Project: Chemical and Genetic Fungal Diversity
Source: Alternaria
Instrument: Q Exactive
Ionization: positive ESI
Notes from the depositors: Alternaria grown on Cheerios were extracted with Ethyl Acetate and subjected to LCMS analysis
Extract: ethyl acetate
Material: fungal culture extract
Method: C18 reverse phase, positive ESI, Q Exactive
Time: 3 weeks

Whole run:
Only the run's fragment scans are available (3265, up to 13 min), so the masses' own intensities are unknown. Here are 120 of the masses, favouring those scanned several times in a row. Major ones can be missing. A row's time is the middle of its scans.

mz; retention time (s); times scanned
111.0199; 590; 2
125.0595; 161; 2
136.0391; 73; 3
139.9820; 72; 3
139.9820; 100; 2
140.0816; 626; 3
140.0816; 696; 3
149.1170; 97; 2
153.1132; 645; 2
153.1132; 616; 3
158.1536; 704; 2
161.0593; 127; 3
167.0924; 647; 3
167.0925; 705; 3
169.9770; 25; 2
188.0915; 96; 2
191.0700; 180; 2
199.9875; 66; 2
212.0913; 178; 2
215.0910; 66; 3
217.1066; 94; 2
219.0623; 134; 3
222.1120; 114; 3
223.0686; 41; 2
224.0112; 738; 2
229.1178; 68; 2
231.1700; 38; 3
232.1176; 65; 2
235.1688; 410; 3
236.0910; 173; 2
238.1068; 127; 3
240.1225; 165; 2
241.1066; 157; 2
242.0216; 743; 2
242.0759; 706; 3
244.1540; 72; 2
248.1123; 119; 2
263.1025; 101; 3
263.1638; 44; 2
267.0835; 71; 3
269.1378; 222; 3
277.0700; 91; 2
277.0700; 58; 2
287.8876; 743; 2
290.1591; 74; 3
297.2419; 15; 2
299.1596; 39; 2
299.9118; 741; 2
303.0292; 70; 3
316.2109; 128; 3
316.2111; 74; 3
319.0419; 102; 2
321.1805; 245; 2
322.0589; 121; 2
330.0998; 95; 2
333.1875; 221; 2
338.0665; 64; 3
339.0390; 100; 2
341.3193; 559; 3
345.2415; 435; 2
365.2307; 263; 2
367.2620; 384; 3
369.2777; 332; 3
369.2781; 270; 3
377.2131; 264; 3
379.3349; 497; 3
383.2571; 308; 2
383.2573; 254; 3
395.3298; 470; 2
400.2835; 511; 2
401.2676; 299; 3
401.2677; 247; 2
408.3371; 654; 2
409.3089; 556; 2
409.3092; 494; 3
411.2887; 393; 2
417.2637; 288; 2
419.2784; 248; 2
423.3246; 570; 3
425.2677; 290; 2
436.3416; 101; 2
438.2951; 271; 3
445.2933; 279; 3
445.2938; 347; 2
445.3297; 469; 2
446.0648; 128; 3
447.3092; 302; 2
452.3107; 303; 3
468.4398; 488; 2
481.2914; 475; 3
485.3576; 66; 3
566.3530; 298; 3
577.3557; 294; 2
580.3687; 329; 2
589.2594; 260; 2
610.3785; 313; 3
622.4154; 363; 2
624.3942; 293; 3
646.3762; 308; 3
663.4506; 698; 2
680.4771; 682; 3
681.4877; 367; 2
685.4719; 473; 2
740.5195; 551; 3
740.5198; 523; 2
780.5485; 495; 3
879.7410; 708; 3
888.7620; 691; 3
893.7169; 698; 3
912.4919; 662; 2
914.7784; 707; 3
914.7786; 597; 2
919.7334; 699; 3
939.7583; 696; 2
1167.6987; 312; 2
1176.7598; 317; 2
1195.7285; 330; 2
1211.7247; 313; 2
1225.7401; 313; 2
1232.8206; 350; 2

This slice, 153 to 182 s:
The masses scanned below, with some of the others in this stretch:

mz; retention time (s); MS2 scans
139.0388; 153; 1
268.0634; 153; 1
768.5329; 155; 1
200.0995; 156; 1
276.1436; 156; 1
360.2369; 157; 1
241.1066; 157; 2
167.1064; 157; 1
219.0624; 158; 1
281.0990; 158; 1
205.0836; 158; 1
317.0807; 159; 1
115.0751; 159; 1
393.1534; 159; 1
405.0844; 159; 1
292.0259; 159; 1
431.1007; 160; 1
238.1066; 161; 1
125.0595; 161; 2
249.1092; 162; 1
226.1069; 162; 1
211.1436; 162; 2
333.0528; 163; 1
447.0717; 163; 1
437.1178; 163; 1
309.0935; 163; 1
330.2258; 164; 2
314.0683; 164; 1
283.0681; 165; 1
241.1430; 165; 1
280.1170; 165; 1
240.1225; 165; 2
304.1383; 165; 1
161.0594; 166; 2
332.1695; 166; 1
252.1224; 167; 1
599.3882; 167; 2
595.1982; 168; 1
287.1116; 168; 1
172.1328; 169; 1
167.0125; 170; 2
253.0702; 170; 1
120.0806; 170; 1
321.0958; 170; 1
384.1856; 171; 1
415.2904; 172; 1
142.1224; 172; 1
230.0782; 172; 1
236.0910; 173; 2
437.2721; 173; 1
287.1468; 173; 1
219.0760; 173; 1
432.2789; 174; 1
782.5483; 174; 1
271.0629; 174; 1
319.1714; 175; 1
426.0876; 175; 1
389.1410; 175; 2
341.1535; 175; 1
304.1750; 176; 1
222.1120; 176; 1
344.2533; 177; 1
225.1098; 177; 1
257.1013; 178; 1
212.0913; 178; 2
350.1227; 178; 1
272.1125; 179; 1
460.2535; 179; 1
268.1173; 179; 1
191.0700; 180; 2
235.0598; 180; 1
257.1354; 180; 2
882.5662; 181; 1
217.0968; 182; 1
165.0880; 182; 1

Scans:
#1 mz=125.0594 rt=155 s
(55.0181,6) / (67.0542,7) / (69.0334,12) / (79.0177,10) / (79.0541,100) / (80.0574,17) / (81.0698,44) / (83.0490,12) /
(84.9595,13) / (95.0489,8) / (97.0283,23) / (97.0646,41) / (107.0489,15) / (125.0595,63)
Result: Composition C7H9O2+; not identified further. Estimated probability 1.00.
Annotated peaks: m/z 55.0181 C3H3O+ | m/z 67.0542 C5H7+ | m/z 69.0334 C4H5O+ | m/z 79.0177 C5H3O+ | m/z 79.0541 C6H7+ | m/z 81.0698 C6H9+ | m/z 83.0490 C5H7O+ | m/z 95.0489 C6H7O+ | m/z 97.0283 C5H5O2+ | m/z 97.0646 C6H9O+ | m/z 107.0489 C7H7O+ | m/z 125.0595 precursor

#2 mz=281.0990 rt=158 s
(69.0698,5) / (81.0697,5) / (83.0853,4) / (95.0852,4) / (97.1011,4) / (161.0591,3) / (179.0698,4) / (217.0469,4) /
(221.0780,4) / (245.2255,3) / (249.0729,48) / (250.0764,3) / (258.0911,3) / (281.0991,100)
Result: C12H18NaO6+; most likely C12H18O6 as [M+Na]+. No structure assigned. Estimated probability 0.91.
Annotated peaks: m/z 69.0698 C5H9+ | m/z 81.0697 C6H9+ | m/z 83.0853 C6H11+ | m/z 95.0852 C7H11+ | m/z 97.1011 C7H13+ | m/z 161.0591 C10H9O2+ | m/z 179.0698 C10H11O3+ | m/z 221.0780 C10H14NaO4+ | m/z 249.0729 C11H14NaO5+ | m/z 281.0991 precursor

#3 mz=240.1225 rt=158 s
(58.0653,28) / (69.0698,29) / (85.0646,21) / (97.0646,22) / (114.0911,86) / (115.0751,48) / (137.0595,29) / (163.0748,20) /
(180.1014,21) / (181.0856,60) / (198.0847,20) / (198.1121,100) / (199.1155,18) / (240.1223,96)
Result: C12H18NO4+; most likely C12H17NO4 as [M+H]+. No structure assigned. Estimated probability 0.75.
Annotated peaks: m/z 58.0653 C3H8N+ | m/z 69.0698 C5H9+ | m/z 85.0646 C5H9O+ | m/z 97.0646 C6H9O+ | m/z 114.0911 C6H12NO+ | m/z 115.0751 C6H11O2+ | m/z 137.0595 C8H9O2+ | m/z 163.0748 C10H11O2+ | m/z 180.1014 C10H14NO2+ | m/z 181.0856 C10H13O3+ | m/z 198.1121 C10H16NO3+ | m/z 240.1223 precursor

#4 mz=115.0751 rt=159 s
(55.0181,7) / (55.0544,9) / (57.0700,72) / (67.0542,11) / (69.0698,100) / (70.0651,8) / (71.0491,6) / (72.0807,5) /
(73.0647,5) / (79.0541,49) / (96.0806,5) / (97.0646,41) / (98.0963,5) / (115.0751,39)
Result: Composition C6H11O2+; not identified further. Estimated probability 1.00. Class: Lactones.
Annotated peaks: m/z 55.0181 C3H3O+ | m/z 55.0544 C4H7+ | m/z 57.0700 C4H9+ | m/z 67.0542 C5H7+ | m/z 69.0698 C5H9+ | m/z 71.0491 C4H7O+ | m/z 73.0647 C4H9O+ | m/z 79.0541 C6H7+ | m/z 97.0646 C6H9O+ | m/z 115.0751 precursor

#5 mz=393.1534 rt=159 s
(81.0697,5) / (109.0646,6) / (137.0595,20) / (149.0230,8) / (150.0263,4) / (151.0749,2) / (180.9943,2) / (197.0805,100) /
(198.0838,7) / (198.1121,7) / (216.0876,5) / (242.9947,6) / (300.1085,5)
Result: Composition C20H25O8+; not identified further. Estimated probability 0.99.
Annotated peaks: m/z 81.0697 C6H9+ | m/z 109.0646 C7H9O+ | m/z 137.0595 C8H9O2+ | m/z 149.0230 C8H5O3+ | m/z 197.0805 C10H13O4+

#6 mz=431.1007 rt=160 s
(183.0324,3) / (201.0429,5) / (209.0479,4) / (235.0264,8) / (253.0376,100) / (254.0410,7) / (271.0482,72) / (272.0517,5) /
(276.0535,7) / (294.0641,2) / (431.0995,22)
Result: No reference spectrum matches. Ranked ion formulas (unconfirmed): C19H19N4O6S+ 0.52. Top candidate: [M+H]+ of C19H18N4O6S. Assuming C19H19N4O6S+: assigned ions: 276.0535 C10H14NO6S+, 271.0482 C9H11N4O4S+, 253.0376 C9H9N4O3S+, 235.0264 C8H11O6S+.

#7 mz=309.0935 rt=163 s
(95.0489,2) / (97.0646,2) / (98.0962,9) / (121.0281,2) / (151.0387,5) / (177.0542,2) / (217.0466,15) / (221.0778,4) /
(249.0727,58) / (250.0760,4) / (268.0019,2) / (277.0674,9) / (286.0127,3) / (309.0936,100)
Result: C13H18NaO7+; most likely C13H18O7 as [M+Na]+. No structure assigned. Estimated probability 0.99.
Annotated peaks: m/z 151.0387 C8H7O3+ | m/z 217.0466 C10H10NaO4+ | m/z 221.0778 C10H14NaO4+ | m/z 249.0727 C11H14NaO5+ | m/z 277.0674 C12H14NaO6+ | m/z 309.0936 precursor

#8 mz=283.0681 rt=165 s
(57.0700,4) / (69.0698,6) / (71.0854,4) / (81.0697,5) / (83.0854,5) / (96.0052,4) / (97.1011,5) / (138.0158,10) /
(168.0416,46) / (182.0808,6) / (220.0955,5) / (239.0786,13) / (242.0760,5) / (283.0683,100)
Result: Best ion formula, uncertain: C13H12N2NaO4+. Estimated probability 0.56.
Annotated peaks: m/z 69.0698 C5H9+ | m/z 81.0697 C6H9+ | m/z 96.0052 C2H3NNaO2+ | m/z 138.0158 C4H5NNaO3+ | m/z 168.0416 C9H7NNaO+ | m/z 239.0786 C12H12N2NaO2+ | m/z 283.0683 precursor

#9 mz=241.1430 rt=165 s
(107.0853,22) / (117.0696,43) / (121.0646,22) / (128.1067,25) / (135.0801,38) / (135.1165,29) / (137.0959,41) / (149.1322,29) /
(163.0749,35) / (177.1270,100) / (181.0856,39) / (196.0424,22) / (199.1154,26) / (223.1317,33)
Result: C13H21O4+; most likely C13H20O4 as [M+H]+. No structure assigned. Estimated probability 0.91.
Annotated peaks: m/z 107.0853 C8H11+ | m/z 117.0696 C9H9+ | m/z 121.0646 C8H9O+ | m/z 135.0801 C9H11O+ | m/z 135.1165 C10H15+ | m/z 137.0959 C9H13O+ | m/z 149.1322 C11H17+ | m/z 163.0749 C10H11O2+ | m/z 177.1270 C12H17O+ | m/z 181.0856 C10H13O3+ | m/z 223.1317 C13H19O3+

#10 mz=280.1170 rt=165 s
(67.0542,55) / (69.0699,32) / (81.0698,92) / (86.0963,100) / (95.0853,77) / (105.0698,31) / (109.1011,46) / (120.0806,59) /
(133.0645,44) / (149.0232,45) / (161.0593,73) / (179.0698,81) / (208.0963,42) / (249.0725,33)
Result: Best ion formula, uncertain: C14H18NO5+. Estimated probability 0.64.
Ranked candidates for C14H17NO5 [M+H]+: 20% C=C1C(O)C2(C(=O)N1OC)C(=CCC)C=CC(=O)C2O | 80% not listed
Annotated peaks: m/z 67.0542 C5H7+ | m/z 69.0699 C5H9+ | m/z 81.0698 C6H9+ | m/z 86.0963 C5H12N+ | m/z 95.0853 C7H11+ | m/z 105.0698 C8H9+ | m/z 109.1011 C8H13+ | m/z 120.0806 C8H10N+ | m/z 133.0645 C9H9O+ | m/z 149.0232 C8H5O3+ | m/z 161.0593 C10H9O2+ | m/z 179.0698 C10H11O3+ | m/z 208.0963 C11H14NO3+

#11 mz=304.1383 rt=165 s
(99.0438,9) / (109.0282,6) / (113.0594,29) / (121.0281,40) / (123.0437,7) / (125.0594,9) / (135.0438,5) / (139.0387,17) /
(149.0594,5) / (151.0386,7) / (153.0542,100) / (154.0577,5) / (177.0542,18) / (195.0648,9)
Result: Comes out with scan 7, and together they fit one molecule, C13H18O7, as [M+Na]+ there and [M+NH4]+ here. That would make the ion C13H22NO7+.
Annotated peaks: m/z 99.0438 C5H7O2+ | m/z 109.0282 C6H5O2+ | m/z 113.0594 C6H9O2+ | m/z 121.0281 C7H5O2+ | m/z 123.0437 C7H7O2+ | m/z 125.0594 C7H9O2+ | m/z 135.0438 C8H7O2+ | m/z 139.0387 C7H7O3+ | m/z 149.0594 C9H9O2+ | m/z 151.0386 C8H7O3+ | m/z 153.0542 C8H9O3+ | m/z 177.0542 C10H9O3+ | m/z 195.0648 C10H11O4+

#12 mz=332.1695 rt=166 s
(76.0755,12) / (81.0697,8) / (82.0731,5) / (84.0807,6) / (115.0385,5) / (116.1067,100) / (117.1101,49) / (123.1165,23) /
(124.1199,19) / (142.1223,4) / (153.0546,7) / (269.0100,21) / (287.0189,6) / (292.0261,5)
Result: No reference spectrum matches. No formula scored well. Fragments with one fitting formula: 153.0546 C8H9O3+, 123.1165 C9H15+, 116.1067 C6H14NO+, 115.0385 C5H7O3+, 84.0807 C5H10N+, 81.0697 C6H9+, 76.0755 C3H10NO+.

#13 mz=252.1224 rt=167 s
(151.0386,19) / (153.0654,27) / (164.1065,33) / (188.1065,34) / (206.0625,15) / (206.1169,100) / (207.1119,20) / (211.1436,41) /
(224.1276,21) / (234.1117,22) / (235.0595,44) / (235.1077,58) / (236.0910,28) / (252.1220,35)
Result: C13H18NO4+; most likely C13H17NO4 as [M+H]+. No structure assigned. Estimated probability 0.97.
Annotated peaks: m/z 151.0386 C8H7O3+ | m/z 164.1065 C10H14NO+ | m/z 188.1065 C12H14NO+ | m/z 206.1169 C12H16NO2+ | m/z 224.1276 C12H18NO3+ | m/z 234.1117 C13H16NO3+ | m/z 236.0910 C12H14NO4+ | m/z 252.1220 precursor

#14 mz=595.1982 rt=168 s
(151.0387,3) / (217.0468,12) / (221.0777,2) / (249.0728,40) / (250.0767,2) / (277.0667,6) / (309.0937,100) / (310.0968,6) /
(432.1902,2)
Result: Appears at about the same time as scan 7, and the two masses fit one molecule, C13H18O7, as [M+Na]+ there and [2M+Na]+ here. So this ion is probably C26H36NaO14+.
Annotated peaks: m/z 217.0468 C10H10NaO4+ | m/z 249.0728 C11H14NaO5+ | m/z 277.0667 C12H14NaO6+ | m/z 309.0937 C13H18NaO7+

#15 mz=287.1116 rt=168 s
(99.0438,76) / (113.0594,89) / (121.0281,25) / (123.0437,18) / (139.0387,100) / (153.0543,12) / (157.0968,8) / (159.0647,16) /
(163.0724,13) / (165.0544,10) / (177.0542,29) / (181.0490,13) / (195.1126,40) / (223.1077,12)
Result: Elutes with scan 7, and the two masses fit one molecule, C13H18O7, as [M+Na]+ there and [M+H]+ here. So this ion is probably C13H19O7+.
Annotated peaks: m/z 99.0438 C5H7O2+ | m/z 113.0594 C6H9O2+ | m/z 121.0281 C7H5O2+ | m/z 123.0437 C7H7O2+ | m/z 139.0387 C7H7O3+ | m/z 153.0543 C8H9O3+ | m/z 159.0647 C7H11O4+ | m/z 165.0544 C9H9O3+ | m/z 177.0542 C10H9O3+ | m/z 181.0490 C9H9O4+

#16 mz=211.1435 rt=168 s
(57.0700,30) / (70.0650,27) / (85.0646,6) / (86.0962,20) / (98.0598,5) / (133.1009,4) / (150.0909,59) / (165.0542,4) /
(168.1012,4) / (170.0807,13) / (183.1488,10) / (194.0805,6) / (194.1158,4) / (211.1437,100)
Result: C11H19N2O2+; most likely C11H18N2O2 as [M+H]+. No structure assigned. Estimated probability 0.94. Class: Carboxylic acids and derivatives.
Ranked candidates for C11H18N2O2 [M+H]+: 29% Cyclo(proline-leucine), CC(C)CC1NC(=O)C2CCCN2C1=O | 4% CC(C)CC1C(=O)NC2CCCN2C1=O | 67% not listed
Annotated peaks: m/z 57.0700 C4H9+ | m/z 70.0650 C4H8N+ | m/z 85.0646 C5H9O+ | m/z 86.0962 C5H12N+ | m/z 98.0598 C5H8NO+ | m/z 133.1009 C10H13+ | m/z 150.0909 C9H12NO+ | m/z 168.1012 C9H14NO2+ | m/z 183.1488 C10H19N2O+ | m/z 211.1437 precursor

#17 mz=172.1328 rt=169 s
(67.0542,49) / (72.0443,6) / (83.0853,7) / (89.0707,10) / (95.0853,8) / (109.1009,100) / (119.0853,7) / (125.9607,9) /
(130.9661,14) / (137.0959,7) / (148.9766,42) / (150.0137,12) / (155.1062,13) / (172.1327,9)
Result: C9H18NO2+; most likely C9H14O2 as [M+NH4]+. No structure assigned. Estimated probability 0.93.
Annotated peaks: m/z 67.0542 C5H7+ | m/z 83.0853 C6H11+ | m/z 95.0853 C7H11+ | m/z 109.1009 C8H13+ | m/z 119.0853 C9H11+ | m/z 137.0959 C9H13O+ | m/z 155.1062 C9H15O2+ | m/z 172.1327 precursor

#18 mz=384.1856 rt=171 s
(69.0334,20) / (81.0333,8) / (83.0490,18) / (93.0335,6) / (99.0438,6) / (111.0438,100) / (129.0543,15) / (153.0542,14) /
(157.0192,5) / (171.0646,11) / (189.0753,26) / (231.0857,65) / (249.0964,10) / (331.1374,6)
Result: C15H30NO10+; most likely C15H26O10 as [M+NH4]+. No structure assigned. Estimated probability 0.98.
Annotated peaks: m/z 69.0334 C4H5O+ | m/z 81.0333 C5H5O+ | m/z 83.0490 C5H7O+ | m/z 93.0335 C6H5O+ | m/z 99.0438 C5H7O2+ | m/z 111.0438 C6H7O2+ | m/z 129.0543 C6H9O3+ | m/z 153.0542 C8H9O3+ | m/z 171.0646 C8H11O4+ | m/z 189.0753 C8H13O5+ | m/z 249.0964 C10H17O7+ | m/z 331.1374 C15H23O8+

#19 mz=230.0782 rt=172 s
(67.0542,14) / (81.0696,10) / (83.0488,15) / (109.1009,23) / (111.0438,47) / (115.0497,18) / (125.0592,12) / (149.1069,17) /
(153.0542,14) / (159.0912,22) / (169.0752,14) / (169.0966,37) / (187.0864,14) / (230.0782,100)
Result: C11H13NNaO3+; most likely C11H13NO3 as [M+Na]+. No structure assigned. This ion alone may not settle the call. Estimated probability 0.70.
Annotated peaks: m/z 67.0542 C5H7+ | m/z 81.0696 C6H9+ | m/z 83.0488 C5H7O+ | m/z 109.1009 C8H13+ | m/z 111.0438 C6H7O2+ | m/z 125.0592 C7H9O2+ | m/z 153.0542 C8H9O3+ | m/z 230.0782 precursor

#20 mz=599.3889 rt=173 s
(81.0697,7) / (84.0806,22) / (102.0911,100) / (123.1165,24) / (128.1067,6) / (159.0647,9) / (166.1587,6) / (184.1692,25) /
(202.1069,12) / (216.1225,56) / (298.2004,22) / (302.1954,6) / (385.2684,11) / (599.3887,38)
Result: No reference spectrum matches. Ranked ion formulas (unconfirmed): C31H55N2O9+ 0.57. Assuming C31H55N2O9+: fragment formulas: 385.2684 C20H37N2O5+, 302.1954 C15H28NO5+, 298.2004 C16H28NO4+, 216.1225 C10H18NO4+, 202.1069 C9H16NO4+, 184.1692 C11H22NO+, 166.1587 C11H20N+, 159.0647 C7H11O4+, 128.1067 C7H14NO+, 123.1165 C9H15+, 102.0911 C5H12NO+, 84.0806 C5H10N+, 81.0697 C6H9+.

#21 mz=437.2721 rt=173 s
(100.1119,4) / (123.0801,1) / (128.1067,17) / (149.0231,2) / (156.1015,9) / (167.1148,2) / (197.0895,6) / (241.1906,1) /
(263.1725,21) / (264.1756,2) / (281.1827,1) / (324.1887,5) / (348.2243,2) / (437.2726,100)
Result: Best ion formula, uncertain: C20H38N4NaO5+. Estimated probability 0.69.
Annotated peaks: m/z 100.1119 C6H14N+ | m/z 123.0801 C8H11O+ | m/z 128.1067 C7H14NO+ | m/z 149.0231 C8H5O3+ | m/z 156.1015 C8H14NO2+ | m/z 167.1148 C7H16N2NaO+ | m/z 197.0895 C7H14N2NaO3+ | m/z 241.1906 C13H25N2O2+ | m/z 263.1725 C13H24N2NaO2+ | m/z 281.1827 C13H26N2NaO3+ | m/z 324.1887 C14H27N3NaO4+ | m/z 348.2243 C17H31N3NaO3+ | m/z 437.2726 precursor

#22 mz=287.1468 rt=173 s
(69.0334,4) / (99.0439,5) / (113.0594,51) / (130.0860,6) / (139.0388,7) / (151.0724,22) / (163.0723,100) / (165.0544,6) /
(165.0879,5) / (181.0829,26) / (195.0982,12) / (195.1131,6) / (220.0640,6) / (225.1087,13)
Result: Best ion formula, uncertain: C14H23O6+. This scan alone may not settle the call. Much of the strong signal is not assigned to this ion.

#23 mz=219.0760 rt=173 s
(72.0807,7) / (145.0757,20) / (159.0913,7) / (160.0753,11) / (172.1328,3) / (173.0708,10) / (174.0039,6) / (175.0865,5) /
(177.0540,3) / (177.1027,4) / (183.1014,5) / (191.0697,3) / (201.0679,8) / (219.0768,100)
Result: C11H11N2O3+; most likely C11H10N2O3 as [M+H]+. No structure assigned. Estimated probability 0.84.
Annotated peaks: m/z 145.0757 C9H9N2+ | m/z 160.0753 C10H10NO+ | m/z 173.0708 C10H9N2O+ | m/z 175.0865 C10H11N2O+ | m/z 177.0540 C10H9O3+ | m/z 219.0768 precursor

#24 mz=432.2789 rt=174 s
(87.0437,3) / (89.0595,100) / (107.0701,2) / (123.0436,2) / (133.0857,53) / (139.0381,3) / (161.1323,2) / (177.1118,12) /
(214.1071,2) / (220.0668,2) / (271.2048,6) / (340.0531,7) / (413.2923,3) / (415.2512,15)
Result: Likely Nonaethylene glycol, OCCOCCOCCOCCOCCOCCOCCOCCOCCO (C18H38O10, [M+NH4]+). Estimated probability 0.86. Class: Organooxygen compounds.
Ranked candidates for C18H38O10 [M+NH4]+: 86% Nonaethylene glycol, OCCOCCOCCOCCOCCOCCOCCOCCOCCO | 14% not listed
Annotated peaks: m/z 89.0595 C4H9O2+ (piece *CCOCCO) | m/z 133.0857 C6H13O3+ (piece *CCOCCOCCO) | m/z 177.1118 C8H17O4+ (piece *CCOCCOCCOCCO) | m/z 415.2512 C18H39O10+

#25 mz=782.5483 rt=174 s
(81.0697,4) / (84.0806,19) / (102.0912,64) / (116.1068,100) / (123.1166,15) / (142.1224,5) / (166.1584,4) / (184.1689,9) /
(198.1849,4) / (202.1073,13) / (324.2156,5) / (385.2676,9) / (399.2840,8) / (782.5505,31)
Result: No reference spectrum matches. No formula scored well. Fragments with one fitting formula: 142.1224 C8H16NO+, 123.1166 C9H15+, 116.1068 C6H14NO+, 102.0912 C5H12NO+, 84.0806 C5H10N+.

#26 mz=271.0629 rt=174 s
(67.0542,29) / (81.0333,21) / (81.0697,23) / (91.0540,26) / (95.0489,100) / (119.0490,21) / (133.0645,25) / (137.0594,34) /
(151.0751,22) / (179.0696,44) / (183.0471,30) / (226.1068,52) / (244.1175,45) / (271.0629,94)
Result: Composition C12H15O5S+; not identified further. Estimated probability 0.96.
Annotated peaks: m/z 67.0542 C5H7+ | m/z 81.0333 C5H5O+ | m/z 81.0697 C6H9+ | m/z 91.0540 C7H7+ | m/z 95.0489 C6H7O+ | m/z 119.0490 C8H7O+ | m/z 133.0645 C9H9O+ | m/z 137.0594 C8H9O2+ | m/z 151.0751 C9H11O2+ | m/z 179.0696 C10H11O3+ | m/z 183.0471 C9H11O2S+ | m/z 271.0629 precursor

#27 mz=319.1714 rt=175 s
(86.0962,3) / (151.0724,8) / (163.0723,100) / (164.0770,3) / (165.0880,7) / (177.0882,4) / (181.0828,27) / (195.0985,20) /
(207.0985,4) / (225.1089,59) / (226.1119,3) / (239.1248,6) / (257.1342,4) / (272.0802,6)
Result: [M+H]+ of C11H22N6O5; a weak lead is COCN(CO)c1nc(NCO)nc(N(COC)COC)n1 or something close to it. Estimated probability 0.52.
Ranked candidates for C11H22N6O5 [M+H]+: 30% COCN(CO)c1nc(NCO)nc(N(COC)COC)n1 | 24% COCNc1nc(N(CO)COC)nc(N(CO)COC)n1 | 46% not listed
Annotated peaks: m/z 163.0723 C6H7N6+ | m/z 165.0880 C6H9N6+ | m/z 225.1089 C8H13N6O2+ | m/z 239.1248 C9H15N6O2+

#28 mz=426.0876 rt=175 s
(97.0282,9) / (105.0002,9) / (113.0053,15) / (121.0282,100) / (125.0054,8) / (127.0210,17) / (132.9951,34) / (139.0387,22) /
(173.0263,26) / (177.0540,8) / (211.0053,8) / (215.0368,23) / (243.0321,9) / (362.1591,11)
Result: C15H24NO9S2+; most likely C15H20O9S2 as [M+NH4]+. No structure assigned. Estimated probability 0.81.
Annotated peaks: m/z 97.0282 C5H5O2+ | m/z 105.0002 C3H5O2S+ | m/z 113.0053 C5H5OS+ | m/z 121.0282 C7H5O2+ | m/z 125.0054 C6H5OS+ | m/z 127.0210 C6H7OS+ | m/z 132.9951 C4H5O3S+ | m/z 139.0387 C7H7O3+ | m/z 173.0263 C7H9O3S+ | m/z 177.0540 C10H9O3+ | m/z 211.0053 C9H7O4S+ | m/z 215.0368 C9H11O4S+ | m/z 243.0321 C10H11O5S+

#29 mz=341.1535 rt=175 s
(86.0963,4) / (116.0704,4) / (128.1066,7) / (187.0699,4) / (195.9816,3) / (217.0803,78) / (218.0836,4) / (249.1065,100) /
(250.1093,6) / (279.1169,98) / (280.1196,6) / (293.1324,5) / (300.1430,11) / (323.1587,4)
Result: Appears at about the same time as scan 27, and the two masses fit one molecule, C11H22N6O5, as [M+H]+ there and [M+Na]+ here. That would make the ion C11H22N6NaO5+.
Ranked candidates for C11H22N6O5 [M+Na]+: 20% COCNc1nc(N(CO)COC)nc(N(CO)COC)n1 | 17% COCN(CO)c1nc(NCO)nc(N(COC)COC)n1 | 63% not listed
Annotated peaks: m/z 128.1066 C7H14NO+ | m/z 217.0803 C6H11N5O4+• | m/z 249.1065 C8H14N6NaO2+ | m/z 279.1169 C9H16N6NaO3+ | m/z 293.1324 C10H18N6NaO3+

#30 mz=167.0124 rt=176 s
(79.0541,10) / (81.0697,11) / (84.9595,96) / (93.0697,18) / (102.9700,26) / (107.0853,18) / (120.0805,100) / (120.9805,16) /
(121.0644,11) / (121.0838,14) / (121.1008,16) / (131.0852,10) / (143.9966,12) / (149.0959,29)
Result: Reads as calcium adduct ion (CaC5H7N2O2+). This scan alone may not settle the call. Estimated probability 0.84.

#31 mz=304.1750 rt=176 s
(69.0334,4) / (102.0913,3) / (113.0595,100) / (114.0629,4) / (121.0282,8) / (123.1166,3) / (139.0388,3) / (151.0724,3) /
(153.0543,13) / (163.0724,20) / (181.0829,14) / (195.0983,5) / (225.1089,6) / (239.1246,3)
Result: Tentatively C=C(C)C(=O)OCCOCCOCCOC(=O)C(=C)C (C14H22O6, [M+NH4]+). Estimated probability 0.59.
Ranked candidates for C14H22O6 [M+NH4]+: 59% C=C(C)C(=O)OCCOCCOCCOC(=O)C(=C)C | 41% not listed
Annotated peaks: m/z 113.0595 C6H9O2+ | m/z 121.0282 C7H5O2+ | m/z 153.0543 C8H9O3+

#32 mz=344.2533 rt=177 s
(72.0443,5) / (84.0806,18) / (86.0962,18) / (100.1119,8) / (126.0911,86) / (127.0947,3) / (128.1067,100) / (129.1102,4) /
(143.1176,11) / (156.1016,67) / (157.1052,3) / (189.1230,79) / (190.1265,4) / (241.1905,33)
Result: Best ion formula, uncertain: C17H34N3O4+. Estimated probability 0.51.
Annotated peaks: m/z 72.0443 C3H6NO+ | m/z 84.0806 C5H10N+ | m/z 86.0962 C5H12N+ | m/z 100.1119 C6H14N+ | m/z 126.0911 C7H12NO+ | m/z 128.1067 C7H14NO+ | m/z 143.1176 C7H15N2O+ | m/z 156.1016 C8H14NO2+ | m/z 189.1230 C8H17N2O3+ | m/z 241.1905 C13H25N2O2+

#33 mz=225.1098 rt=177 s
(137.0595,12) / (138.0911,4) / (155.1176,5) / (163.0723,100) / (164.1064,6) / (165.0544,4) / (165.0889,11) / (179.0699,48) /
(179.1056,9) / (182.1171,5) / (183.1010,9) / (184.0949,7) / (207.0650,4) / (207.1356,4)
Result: Best ion formula, uncertain: C10H18NaO4+. This spectrum alone may not be enough to confirm it. Estimated probability 0.61.
Annotated peaks: m/z 137.0595 C8H9O2+ | m/z 163.0723 C8H12NaO2+ | m/z 165.0889 C8H14NaO2+ | m/z 183.1010 C10H15O3+

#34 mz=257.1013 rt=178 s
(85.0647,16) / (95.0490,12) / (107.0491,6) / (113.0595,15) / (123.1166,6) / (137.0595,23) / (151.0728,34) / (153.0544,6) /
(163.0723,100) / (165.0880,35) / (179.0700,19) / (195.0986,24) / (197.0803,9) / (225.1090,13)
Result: Composition C12H17O6+; not identified further. This scan alone may not settle the call. Much of the strong signal is not assigned to this ion.

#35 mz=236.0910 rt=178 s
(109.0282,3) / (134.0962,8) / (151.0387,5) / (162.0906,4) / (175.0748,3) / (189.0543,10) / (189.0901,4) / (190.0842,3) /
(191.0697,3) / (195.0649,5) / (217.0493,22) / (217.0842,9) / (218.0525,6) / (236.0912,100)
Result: Composition C12H14NO4+; not identified further. This scan alone may not settle the call.

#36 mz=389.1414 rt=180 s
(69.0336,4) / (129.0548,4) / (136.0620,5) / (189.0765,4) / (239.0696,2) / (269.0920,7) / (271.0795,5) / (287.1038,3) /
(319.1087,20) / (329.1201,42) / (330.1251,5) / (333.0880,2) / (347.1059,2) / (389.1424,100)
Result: Elutes with scan 18, and the two masses fit one molecule, C15H26O10, as [M+NH4]+ there and [M+Na]+ here. The ion is then C15H26NaO10+.
Ranked candidates for C15H26O10 [M+Na]+: 17% CC(=O)OCC(O)COCC(COCC(O)COC(C)=O)OC(C)=O | 12% CC(=O)OCC(COCC(COCC(O)CO)OC(C)=O)OC(C)=O (in silico) | 5% CC(=O)OCC(CO)OCC(CO)OCC(COC(C)=O)OC(C)=O | 66% not listed
Annotated peaks: m/z 69.0336 C4H5O+ | m/z 129.0548 C6H9O3+ | m/z 329.1201 C13H22NaO8+ | m/z 389.1424 precursor

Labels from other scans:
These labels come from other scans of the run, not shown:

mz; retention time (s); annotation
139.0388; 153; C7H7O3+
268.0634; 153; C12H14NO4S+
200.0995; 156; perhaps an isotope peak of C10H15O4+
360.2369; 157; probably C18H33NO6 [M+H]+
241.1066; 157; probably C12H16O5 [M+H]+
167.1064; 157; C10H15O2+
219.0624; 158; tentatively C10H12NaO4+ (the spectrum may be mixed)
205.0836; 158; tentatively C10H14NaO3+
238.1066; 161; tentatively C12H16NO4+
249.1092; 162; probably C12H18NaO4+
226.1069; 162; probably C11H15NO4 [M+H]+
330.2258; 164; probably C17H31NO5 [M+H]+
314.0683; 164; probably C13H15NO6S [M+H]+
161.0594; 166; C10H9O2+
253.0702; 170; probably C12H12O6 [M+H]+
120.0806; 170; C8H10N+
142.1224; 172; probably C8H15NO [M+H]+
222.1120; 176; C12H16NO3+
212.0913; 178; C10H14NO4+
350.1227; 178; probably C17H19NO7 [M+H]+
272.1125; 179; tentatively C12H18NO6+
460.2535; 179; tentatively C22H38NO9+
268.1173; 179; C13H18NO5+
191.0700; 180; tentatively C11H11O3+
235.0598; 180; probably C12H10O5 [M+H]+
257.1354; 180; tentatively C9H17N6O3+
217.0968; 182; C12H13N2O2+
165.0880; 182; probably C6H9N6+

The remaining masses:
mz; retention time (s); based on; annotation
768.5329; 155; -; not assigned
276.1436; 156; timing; probably [M+NH4]+ of the molecule that gives 281.0990 (C12H18O6)
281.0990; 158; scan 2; probably C12H18O6 [M+Na]+
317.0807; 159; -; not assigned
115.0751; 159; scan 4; C6H11O2+
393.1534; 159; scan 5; C20H25O8+
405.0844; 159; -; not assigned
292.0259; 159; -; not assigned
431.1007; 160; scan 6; not assigned
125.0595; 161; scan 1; C7H9O2+
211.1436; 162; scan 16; probably C11H18N2O2 [M+H]+
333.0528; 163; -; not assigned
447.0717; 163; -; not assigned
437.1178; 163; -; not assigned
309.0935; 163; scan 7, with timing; probably [M+Na]+ of the molecule that gives 287.1116 (C13H18O7)
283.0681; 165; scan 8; tentatively C13H12N2NaO4+
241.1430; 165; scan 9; probably C13H20O4 [M+H]+
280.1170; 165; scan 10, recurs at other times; tentatively C14H18NO5+ (perhaps background, or a peak's tail)
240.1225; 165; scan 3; probably C12H17NO4 [M+H]+
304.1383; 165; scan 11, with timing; probably [M+NH4]+ of the molecule that gives 287.1116 (C13H18O7)
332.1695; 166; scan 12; not assigned
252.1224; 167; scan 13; probably C13H17NO4 [M+H]+
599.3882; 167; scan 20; not assigned
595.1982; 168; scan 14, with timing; probably [2M+Na]+ of the molecule that gives 287.1116 (C13H18O7)
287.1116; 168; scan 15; probably C13H18O7 [M+H]+
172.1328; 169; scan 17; probably C9H14O2 [M+NH4]+
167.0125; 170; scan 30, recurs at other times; probably a calcium adduct ion (perhaps background, or a peak's tail)
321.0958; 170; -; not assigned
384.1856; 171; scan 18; probably C15H26O10 [M+NH4]+
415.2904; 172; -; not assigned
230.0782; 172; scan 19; probably C11H13NO3 [M+Na]+
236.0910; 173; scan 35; probably C12H14NO4+
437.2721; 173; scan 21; tentatively C20H38N4NaO5+
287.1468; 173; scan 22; tentatively C14H23O6+ (the spectrum may be mixed)
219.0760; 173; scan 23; probably C11H10N2O3 [M+H]+
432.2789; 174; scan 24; likely Nonaethylene glycol, C18H38O10 [M+NH4]+, usually a lab contaminant
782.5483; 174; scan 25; not assigned
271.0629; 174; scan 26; C12H15O5S+
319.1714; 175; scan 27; tentatively COCN(CO)c1nc(NCO)nc(N(COC)COC)n1 or an isomer, C11H22N6O5 [M+H]+, usually a lab contaminant
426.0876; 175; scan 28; probably C15H20O9S2 [M+NH4]+
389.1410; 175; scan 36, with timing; probably [M+Na]+ of the molecule that gives 384.1856 (C15H26O10)
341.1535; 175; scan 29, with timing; probably [M+Na]+ of the molecule that gives 319.1714 (tentatively COCN(CO)c1nc(NCO)nc(N(COC)COC)n1 or an isomer), usually a lab contaminant
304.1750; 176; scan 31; tentatively C=C(C)C(=O)OCCOCCOCCOC(=O)C(=C)C, C14H22O6 [M+NH4]+, usually a lab contaminant
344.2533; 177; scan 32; tentatively C17H34N3O4+
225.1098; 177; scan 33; tentatively C10H18NaO4+
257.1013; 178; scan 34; probably C12H17O6+ (the spectrum may be mixed)
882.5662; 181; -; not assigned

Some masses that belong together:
- At 158 s, 2 masses probably come from one molecule, C12H18O6: 281.0990 [M+Na]+ and 276.1436 [M+NH4]+.
- At 168 s, 4 masses probably come from one molecule, C13H18O7: 287.1116 [M+H]+, 309.0935 [M+Na]+, 304.1383 [M+NH4]+ and 595.1982 [2M+Na]+.
- At 171 s, 2 masses probably come from one molecule, C15H26O10: 384.1856 [M+NH4]+ and 389.1410 [M+Na]+.
- At 175 s, 2 masses probably come from one molecule, tentatively COCN(CO)c1nc(NCO)nc(N(COC)COC)n1 or an isomer (C11H22N6O5), usually a lab contaminant: 319.1714 [M+H]+ and 341.1535 [M+Na]+.